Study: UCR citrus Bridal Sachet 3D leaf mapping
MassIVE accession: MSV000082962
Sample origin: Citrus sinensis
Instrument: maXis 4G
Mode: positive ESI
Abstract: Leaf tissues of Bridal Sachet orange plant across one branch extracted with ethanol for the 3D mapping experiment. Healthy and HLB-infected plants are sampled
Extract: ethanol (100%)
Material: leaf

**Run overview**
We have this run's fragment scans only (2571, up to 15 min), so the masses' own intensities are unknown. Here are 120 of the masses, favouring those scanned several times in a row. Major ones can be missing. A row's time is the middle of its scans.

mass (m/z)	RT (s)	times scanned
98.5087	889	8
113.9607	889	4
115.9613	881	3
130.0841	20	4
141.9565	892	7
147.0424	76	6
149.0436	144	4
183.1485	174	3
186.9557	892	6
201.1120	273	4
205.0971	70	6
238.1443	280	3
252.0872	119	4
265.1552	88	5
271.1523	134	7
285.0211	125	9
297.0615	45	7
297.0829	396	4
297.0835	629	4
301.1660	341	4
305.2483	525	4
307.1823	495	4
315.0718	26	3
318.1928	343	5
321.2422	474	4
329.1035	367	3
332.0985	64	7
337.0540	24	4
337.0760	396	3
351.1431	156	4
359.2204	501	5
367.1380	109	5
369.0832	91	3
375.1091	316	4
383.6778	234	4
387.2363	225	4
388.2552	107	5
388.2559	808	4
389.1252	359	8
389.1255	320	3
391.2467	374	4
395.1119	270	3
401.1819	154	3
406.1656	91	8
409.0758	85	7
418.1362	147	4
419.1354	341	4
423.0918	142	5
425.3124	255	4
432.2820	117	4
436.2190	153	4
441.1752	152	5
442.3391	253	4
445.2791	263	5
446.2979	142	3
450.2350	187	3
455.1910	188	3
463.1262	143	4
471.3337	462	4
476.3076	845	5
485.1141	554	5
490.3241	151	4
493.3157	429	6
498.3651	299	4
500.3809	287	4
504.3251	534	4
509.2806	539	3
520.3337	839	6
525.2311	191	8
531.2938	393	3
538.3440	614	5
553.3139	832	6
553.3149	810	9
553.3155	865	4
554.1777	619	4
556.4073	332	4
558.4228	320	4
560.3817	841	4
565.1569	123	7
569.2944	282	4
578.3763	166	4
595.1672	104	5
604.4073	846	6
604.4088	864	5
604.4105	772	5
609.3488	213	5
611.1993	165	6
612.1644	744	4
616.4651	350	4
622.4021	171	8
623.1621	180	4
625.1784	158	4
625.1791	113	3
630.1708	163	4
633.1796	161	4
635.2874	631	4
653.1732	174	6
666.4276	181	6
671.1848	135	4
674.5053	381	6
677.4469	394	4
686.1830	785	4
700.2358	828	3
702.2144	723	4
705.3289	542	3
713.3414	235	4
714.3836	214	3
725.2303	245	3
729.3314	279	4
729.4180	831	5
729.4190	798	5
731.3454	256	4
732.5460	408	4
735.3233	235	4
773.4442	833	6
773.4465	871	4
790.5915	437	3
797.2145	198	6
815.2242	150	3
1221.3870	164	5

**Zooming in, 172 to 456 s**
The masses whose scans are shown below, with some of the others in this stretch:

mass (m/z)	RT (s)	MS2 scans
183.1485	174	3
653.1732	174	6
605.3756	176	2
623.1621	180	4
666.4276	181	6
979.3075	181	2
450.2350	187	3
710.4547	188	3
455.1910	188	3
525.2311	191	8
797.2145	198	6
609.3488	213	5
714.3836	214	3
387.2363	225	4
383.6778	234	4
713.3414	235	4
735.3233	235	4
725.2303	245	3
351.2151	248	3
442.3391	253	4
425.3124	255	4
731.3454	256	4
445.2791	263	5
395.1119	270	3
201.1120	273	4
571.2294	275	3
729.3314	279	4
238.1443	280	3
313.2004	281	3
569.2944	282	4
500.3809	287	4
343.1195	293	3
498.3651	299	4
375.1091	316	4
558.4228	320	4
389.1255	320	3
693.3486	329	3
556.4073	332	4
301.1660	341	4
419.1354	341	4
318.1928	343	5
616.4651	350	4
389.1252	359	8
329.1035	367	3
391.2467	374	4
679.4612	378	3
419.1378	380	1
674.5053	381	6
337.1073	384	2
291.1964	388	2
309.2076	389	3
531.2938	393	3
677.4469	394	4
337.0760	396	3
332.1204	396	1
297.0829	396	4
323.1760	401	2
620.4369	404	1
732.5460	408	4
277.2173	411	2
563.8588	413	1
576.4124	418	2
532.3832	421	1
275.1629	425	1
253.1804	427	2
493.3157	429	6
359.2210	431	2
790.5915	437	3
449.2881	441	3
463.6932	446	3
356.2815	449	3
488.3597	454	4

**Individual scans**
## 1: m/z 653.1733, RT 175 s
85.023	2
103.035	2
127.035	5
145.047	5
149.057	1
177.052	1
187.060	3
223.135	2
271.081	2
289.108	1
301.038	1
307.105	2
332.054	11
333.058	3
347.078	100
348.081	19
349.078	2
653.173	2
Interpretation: Composition C29H33O17+; not identified further.

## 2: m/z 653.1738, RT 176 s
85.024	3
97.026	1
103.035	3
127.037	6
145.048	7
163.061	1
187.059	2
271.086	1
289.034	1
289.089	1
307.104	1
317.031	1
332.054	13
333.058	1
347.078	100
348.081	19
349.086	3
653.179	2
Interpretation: Composition C29H33O17+; not identified further.
Peaks: 127.037: C6H7O3+; 145.048: C6H9O4+

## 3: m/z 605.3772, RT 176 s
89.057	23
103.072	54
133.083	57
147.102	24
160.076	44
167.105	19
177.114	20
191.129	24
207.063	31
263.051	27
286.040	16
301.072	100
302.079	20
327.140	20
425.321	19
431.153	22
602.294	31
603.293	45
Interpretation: Ion formula probably C27H57O14+. A better scan would help confirm this.

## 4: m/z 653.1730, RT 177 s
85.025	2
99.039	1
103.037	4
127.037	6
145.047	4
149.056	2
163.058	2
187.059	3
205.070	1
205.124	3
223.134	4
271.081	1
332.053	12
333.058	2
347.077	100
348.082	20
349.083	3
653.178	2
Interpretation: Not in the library, but it fragments like Spinacetin 3-gentiobioside (COc1cc(-c2oc3cc(O)c(OC)c(O)c3c(=O)c2OC2OC(COC3OC(CO)C(O)C(O)C3O)C(O)C(O)C2O)ccc1O) offset by -18.0106 = -H2O. Ion formula C29H33O17+. The scaffold is a hypothesis.
Peaks: 127.037: C6H7O3+; 145.047: C6H9O4+; 163.058: C6H11O5+

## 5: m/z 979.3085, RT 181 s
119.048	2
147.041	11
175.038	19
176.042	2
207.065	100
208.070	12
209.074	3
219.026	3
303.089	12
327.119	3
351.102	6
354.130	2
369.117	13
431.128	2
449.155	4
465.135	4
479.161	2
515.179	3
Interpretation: Composition C45H55O24+; not identified further.
Peaks: 175.038: C10H7O3+; 207.065: C11H11O4+; 303.089: C9H19O11+; 351.102: C24H15O3+; 369.117: C17H21O9+

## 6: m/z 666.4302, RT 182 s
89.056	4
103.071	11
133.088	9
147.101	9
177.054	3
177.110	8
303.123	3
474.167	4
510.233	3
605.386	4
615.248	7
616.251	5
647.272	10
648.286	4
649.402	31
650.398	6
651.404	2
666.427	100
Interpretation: Composition C29H64NO15+; not identified further.
Peaks: 147.101: C7H15O3+; 177.054: C10H9O3+; 177.110: C8H17O4+; 303.123: C17H19O5+; 510.233: C18H40NO15+; 649.402: C29H61O15+ loss of NH3; 650.398: C28H60NO15+ loss of CH4; 666.427: C29H64NO15+ precursor

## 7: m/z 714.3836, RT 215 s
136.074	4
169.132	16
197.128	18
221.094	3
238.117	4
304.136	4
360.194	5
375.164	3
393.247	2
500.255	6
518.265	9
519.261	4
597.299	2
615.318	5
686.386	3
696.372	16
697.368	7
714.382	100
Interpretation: Ion C35H52N7O9+, likely [M+H]+ of C35H51N7O9; structure open. Class: Carboxylic acids and derivatives.
Peaks: 136.074: C8H10NO+; 169.132: C9H17N2O+; 197.128: C10H17N2O2+; 238.117: C11H16N3O3+; 686.386: C34H52N7O8+ loss of CO; 696.372: C35H50N7O8+ loss of H2O; 714.382: C35H52N7O9+ precursor
Chance of each structure for C35H51N7O9 [M+H]+: CC(C)C1NC(=O)C2CCCN2C(=O)C(C(C)C)NC(=O)C2CCCN2C(=O)C(C(C)O)NC(=O)CNC(=O)C(Cc2ccc(O)cc2)NC1=O (in silico) 21%; not listed 79%

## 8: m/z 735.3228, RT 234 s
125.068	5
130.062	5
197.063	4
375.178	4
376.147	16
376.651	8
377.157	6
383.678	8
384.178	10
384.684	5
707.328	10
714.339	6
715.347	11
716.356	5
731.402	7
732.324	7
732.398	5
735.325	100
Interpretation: Tentatively Citrusin II, CC1NC(=O)C2CCCN2C(=O)CNC(=O)CNC(=O)C(Cc2c[nH]c3ccccc23)NC(=O)C(Cc2ccccc2)NC(=O)C2CCCN2C1=O or a related isomer (C37H44N8O7, [M+Na]+). A better scan would help confirm this.
Peaks: 707.328: C36H44N8NaO6+ loss of CO; 735.325: C37H44N8NaO7+ precursor

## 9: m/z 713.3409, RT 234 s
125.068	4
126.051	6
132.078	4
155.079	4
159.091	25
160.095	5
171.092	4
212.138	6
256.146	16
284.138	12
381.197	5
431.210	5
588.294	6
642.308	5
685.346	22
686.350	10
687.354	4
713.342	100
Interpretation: Elutes with scan 8, and together they fit one molecule, C37H44N8O7, as [M+Na]+ there and [M+H]+ here. That would make the ion C37H45N8O7+.
Peaks: 159.091: C10H11N2+; 171.092: C11H11N2+; 212.138: C10H18N3O2+; 284.138: C16H18N3O2+; 685.346: C36H45N8O6+ loss of CO; 713.342: C37H45N8O7+ precursor
Chance of each structure for C37H44N8O7 [M+H]+: CC1NC(=O)CNC(=O)CNC(=O)C(Cc2ccccc2)NC(=O)C(Cc2c[nH]c3ccccc23)NC(=O)C2CCCN2C(=O)C2CCCN2C1=O (in silico) 21%; not listed 79%

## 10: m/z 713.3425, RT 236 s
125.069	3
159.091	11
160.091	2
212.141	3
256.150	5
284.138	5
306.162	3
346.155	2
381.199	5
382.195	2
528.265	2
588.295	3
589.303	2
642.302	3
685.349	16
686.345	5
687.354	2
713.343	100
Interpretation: Appears at about the same time as scan 8, and the two masses fit one molecule, C37H44N8O7, as [M+Na]+ there and [M+H]+ here. That would make the ion C37H45N8O7+.
Peaks: 159.091: C10H11N2+; 212.141: C15H18N+; 284.138: C16H18N3O2+; 306.162: C19H20N3O+; 642.302: C34H40N7O6+ loss of C3H5NO; 685.349: C36H45N8O6+ loss of CO; 713.343: C37H45N8O7+ precursor
Chance of each structure for C37H44N8O7 [M+H]+: CC1NC(=O)CNC(=O)CNC(=O)C(Cc2ccccc2)NC(=O)C(Cc2c[nH]c3ccccc23)NC(=O)C2CCCN2C(=O)C2CCCN2C1=O (in silico) 21%; not listed 79%

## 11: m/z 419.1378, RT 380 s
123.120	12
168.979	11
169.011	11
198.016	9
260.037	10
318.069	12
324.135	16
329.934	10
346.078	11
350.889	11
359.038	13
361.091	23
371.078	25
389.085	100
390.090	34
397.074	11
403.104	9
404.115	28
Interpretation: Ion C21H23O9+, likely [M+H]+ of C21H22O9; structure open. A better scan would help confirm this.
Peaks: 169.011: C7H5O5+; 361.091: C18H17O8+ loss of C3H6O; 371.078: C19H15O8+; 389.085: C19H17O9+ loss of C2H6; 403.104: C20H19O9+ loss of CH4

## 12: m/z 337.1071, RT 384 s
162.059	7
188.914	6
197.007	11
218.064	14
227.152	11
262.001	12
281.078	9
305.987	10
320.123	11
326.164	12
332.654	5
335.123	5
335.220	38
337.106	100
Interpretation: Ion formula probably C18H18NaO5+. This ion alone may not settle the call.

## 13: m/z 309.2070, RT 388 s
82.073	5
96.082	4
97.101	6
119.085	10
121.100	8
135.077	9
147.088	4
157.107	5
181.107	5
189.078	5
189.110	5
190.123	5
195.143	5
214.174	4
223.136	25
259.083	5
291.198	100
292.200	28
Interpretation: Composition C18H29O4+; not identified further. A better scan would help confirm this.

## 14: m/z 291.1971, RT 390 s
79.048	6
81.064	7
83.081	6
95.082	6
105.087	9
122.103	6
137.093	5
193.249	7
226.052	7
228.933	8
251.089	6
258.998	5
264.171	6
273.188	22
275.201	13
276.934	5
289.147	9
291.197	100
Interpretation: Ion formula probably C18H27O3+. A better scan would help confirm this.

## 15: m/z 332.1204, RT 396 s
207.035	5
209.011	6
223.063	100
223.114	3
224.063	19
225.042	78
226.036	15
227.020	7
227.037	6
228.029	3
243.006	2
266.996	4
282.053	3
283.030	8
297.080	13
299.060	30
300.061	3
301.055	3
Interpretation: Likely siloxane background ion.

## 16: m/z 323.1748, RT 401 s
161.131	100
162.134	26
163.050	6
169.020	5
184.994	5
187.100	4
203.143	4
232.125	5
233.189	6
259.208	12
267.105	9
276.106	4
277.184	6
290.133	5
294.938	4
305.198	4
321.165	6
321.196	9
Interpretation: Ion C20H23N2O2+, likely [M+H]+ of C20H22N2O2; structure open. A better scan would help confirm this.
Peaks: 161.131: C12H17+; 163.050: C8H7N2O2+; 203.143: C14H19O+

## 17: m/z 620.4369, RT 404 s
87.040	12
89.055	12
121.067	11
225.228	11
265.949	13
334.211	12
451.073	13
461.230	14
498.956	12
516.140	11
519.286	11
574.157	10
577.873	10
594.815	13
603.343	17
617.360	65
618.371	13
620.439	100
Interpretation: Composition C32H62NO10+; not identified further. A better scan would help confirm this. Much of the strong signal is not assigned to this ion.

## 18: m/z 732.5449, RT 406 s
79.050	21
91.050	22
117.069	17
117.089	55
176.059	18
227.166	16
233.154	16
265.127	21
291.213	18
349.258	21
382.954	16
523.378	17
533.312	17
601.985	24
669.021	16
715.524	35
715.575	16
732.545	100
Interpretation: Ion formula probably C36H78NO13+. This ion alone may not settle the call.

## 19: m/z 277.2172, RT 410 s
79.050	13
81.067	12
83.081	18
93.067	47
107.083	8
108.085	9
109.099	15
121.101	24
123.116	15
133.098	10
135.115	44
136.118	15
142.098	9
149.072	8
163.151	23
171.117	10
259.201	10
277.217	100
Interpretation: Composition C18H29O2+; not identified further. Much of the strong signal is not assigned to this ion.

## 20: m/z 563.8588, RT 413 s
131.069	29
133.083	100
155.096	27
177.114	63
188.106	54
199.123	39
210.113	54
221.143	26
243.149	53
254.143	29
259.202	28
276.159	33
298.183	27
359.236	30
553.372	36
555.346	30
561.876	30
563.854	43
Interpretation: No annotation.

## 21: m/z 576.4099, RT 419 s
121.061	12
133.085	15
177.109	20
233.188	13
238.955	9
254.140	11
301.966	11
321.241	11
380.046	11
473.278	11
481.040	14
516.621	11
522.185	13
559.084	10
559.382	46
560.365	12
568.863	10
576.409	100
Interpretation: Composition C30H58NO9+; not identified further. A better scan would help confirm this.

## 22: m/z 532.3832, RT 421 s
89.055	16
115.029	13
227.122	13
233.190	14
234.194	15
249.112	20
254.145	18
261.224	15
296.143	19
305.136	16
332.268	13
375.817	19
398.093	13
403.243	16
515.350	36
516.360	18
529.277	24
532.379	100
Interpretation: Ion formula probably C28H54NO8+. A better scan would help confirm this. Much of the strong signal is not assigned to this ion.

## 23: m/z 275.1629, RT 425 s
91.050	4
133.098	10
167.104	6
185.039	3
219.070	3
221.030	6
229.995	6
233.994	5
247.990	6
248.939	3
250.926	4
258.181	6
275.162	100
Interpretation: Ion formula probably C15H24NaO3+. This ion alone may not settle the call.

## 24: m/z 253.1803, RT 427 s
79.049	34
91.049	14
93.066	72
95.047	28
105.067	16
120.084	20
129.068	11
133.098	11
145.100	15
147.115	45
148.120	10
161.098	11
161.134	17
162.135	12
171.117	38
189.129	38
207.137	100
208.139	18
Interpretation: Composition C15H25O3+; not identified further. A better scan would help confirm this. Much of the strong signal is not assigned to this ion.

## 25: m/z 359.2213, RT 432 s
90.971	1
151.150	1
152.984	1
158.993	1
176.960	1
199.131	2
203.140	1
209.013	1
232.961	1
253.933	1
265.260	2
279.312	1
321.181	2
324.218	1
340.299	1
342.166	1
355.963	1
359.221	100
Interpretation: Ion formula probably C22H31O4+.

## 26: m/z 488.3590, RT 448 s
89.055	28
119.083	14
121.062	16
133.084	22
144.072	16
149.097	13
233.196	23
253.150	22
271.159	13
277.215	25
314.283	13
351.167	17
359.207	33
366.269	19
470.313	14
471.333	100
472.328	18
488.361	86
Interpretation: Composition C26H50NO7+; not identified further. A better scan would help confirm this.

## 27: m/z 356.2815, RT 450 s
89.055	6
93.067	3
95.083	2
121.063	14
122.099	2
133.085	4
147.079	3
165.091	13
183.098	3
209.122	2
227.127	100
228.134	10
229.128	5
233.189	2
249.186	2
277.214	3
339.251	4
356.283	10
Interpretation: Tentatively CC(C)(C)CC(C)(C)c1ccc(OCCOCCOCCO)cc1 (C20H34O4, [M+NH4]+).
Peaks: 121.063: C8H9O+; 165.091: C10H13O2+; 227.127: C12H19O4+; 339.251: C20H35O4+ loss of NH3
Chance of each structure for C20H34O4 [M+NH4]+: CC(C)(C)CC(C)(C)c1ccc(OCCOCCOCCO)cc1 53%; CCCCCC(C)(C)c1ccc(OCCOCCOCCO)cc1 6%; not listed 41%

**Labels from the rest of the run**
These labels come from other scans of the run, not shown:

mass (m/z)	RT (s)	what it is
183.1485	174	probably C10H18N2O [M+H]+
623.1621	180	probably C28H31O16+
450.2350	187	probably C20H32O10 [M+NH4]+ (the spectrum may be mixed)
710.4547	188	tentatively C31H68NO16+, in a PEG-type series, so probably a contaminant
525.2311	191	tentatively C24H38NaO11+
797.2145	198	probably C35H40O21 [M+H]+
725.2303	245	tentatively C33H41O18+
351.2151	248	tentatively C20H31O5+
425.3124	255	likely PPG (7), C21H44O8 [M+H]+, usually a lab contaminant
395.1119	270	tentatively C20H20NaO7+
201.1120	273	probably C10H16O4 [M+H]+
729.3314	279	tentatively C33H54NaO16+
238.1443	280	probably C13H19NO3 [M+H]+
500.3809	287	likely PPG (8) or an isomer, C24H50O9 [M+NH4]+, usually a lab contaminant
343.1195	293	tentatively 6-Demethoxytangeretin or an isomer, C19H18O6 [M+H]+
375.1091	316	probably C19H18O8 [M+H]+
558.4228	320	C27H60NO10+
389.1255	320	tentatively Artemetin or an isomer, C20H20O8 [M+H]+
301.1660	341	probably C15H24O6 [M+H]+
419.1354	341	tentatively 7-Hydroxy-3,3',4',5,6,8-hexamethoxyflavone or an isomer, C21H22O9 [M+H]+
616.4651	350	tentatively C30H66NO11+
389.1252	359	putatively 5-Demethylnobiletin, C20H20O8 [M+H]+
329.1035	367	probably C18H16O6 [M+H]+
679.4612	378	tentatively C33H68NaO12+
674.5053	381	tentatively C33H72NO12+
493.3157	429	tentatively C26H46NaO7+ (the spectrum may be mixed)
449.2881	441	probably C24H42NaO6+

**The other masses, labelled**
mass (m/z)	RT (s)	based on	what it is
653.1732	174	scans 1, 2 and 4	C29H33O17+
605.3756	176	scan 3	tentatively C27H57O14+
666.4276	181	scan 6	C29H64NO15+, in a PEG-type series, so probably a contaminant
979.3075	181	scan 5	C45H55O24+
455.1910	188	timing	probably [M+Na]+ of the molecule that gives 450.2350 (C20H32O10)
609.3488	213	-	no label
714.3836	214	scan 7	probably C35H51N7O9 [M+H]+
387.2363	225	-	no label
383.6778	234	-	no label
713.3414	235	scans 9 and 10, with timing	probably [M+H]+ of the molecule that gives 735.3233 (tentatively Citrusin II or an isomer)
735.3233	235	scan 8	tentatively Citrusin II or an isomer, C37H44N8O7 [M+Na]+
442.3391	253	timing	probably [M+NH4]+ of the molecule that gives 425.3124 (likely PPG (7)), usually a lab contaminant
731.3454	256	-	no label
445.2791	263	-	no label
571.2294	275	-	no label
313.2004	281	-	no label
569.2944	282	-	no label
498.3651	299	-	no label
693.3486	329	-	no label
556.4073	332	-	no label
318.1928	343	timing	probably [M+NH4]+ of the molecule that gives 301.1660 (C15H24O6)
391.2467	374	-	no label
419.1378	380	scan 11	probably C21H22O9 [M+H]+
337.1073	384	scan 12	tentatively C18H18NaO5+
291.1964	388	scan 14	tentatively C18H27O3+
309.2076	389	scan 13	probably C18H29O4+
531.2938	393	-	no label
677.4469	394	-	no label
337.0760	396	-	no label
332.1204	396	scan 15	probably a siloxane background ion
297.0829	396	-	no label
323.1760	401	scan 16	probably C20H22N2O2 [M+H]+
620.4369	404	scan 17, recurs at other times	probably C32H62NO10+ (the spectrum may be mixed) (perhaps background, or a peak's tail)
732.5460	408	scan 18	tentatively C36H78NO13+
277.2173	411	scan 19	probably C18H29O2+ (the spectrum may be mixed)
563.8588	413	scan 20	no label
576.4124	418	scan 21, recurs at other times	probably C30H58NO9+ (perhaps background, or a peak's tail)
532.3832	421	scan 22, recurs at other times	tentatively C28H54NO8+ (the spectrum may be mixed) (perhaps background, or a peak's tail)
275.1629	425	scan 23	tentatively C15H24NaO3+
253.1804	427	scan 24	probably C15H25O3+ (the spectrum may be mixed)
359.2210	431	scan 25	tentatively C22H31O4+
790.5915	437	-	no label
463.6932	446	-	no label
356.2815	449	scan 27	tentatively CC(C)(C)CC(C)(C)c1ccc(OCCOCCOCCO)cc1, C20H34O4 [M+NH4]+, usually a lab contaminant
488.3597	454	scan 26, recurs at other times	probably C26H50NO7+ (perhaps background, or a peak's tail)

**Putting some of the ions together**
- At 187 s, 2 masses probably come from one molecule, C20H32O10: 450.2350 [M+NH4]+ and 455.1910 [M+Na]+.
- At 235 s, 2 masses probably come from one molecule, tentatively Citrusin II or an isomer (C37H44N8O7): 735.3233 [M+Na]+ and 713.3414 [M+H]+.
- At 255 s, 2 masses probably come from one molecule, likely PPG (7) (C21H44O8), usually a lab contaminant: 425.3124 [M+H]+ and 442.3391 [M+NH4]+.
- At 341 s, 2 masses probably come from one molecule, C15H24O6: 301.1660 [M+H]+ and 318.1928 [M+NH4]+.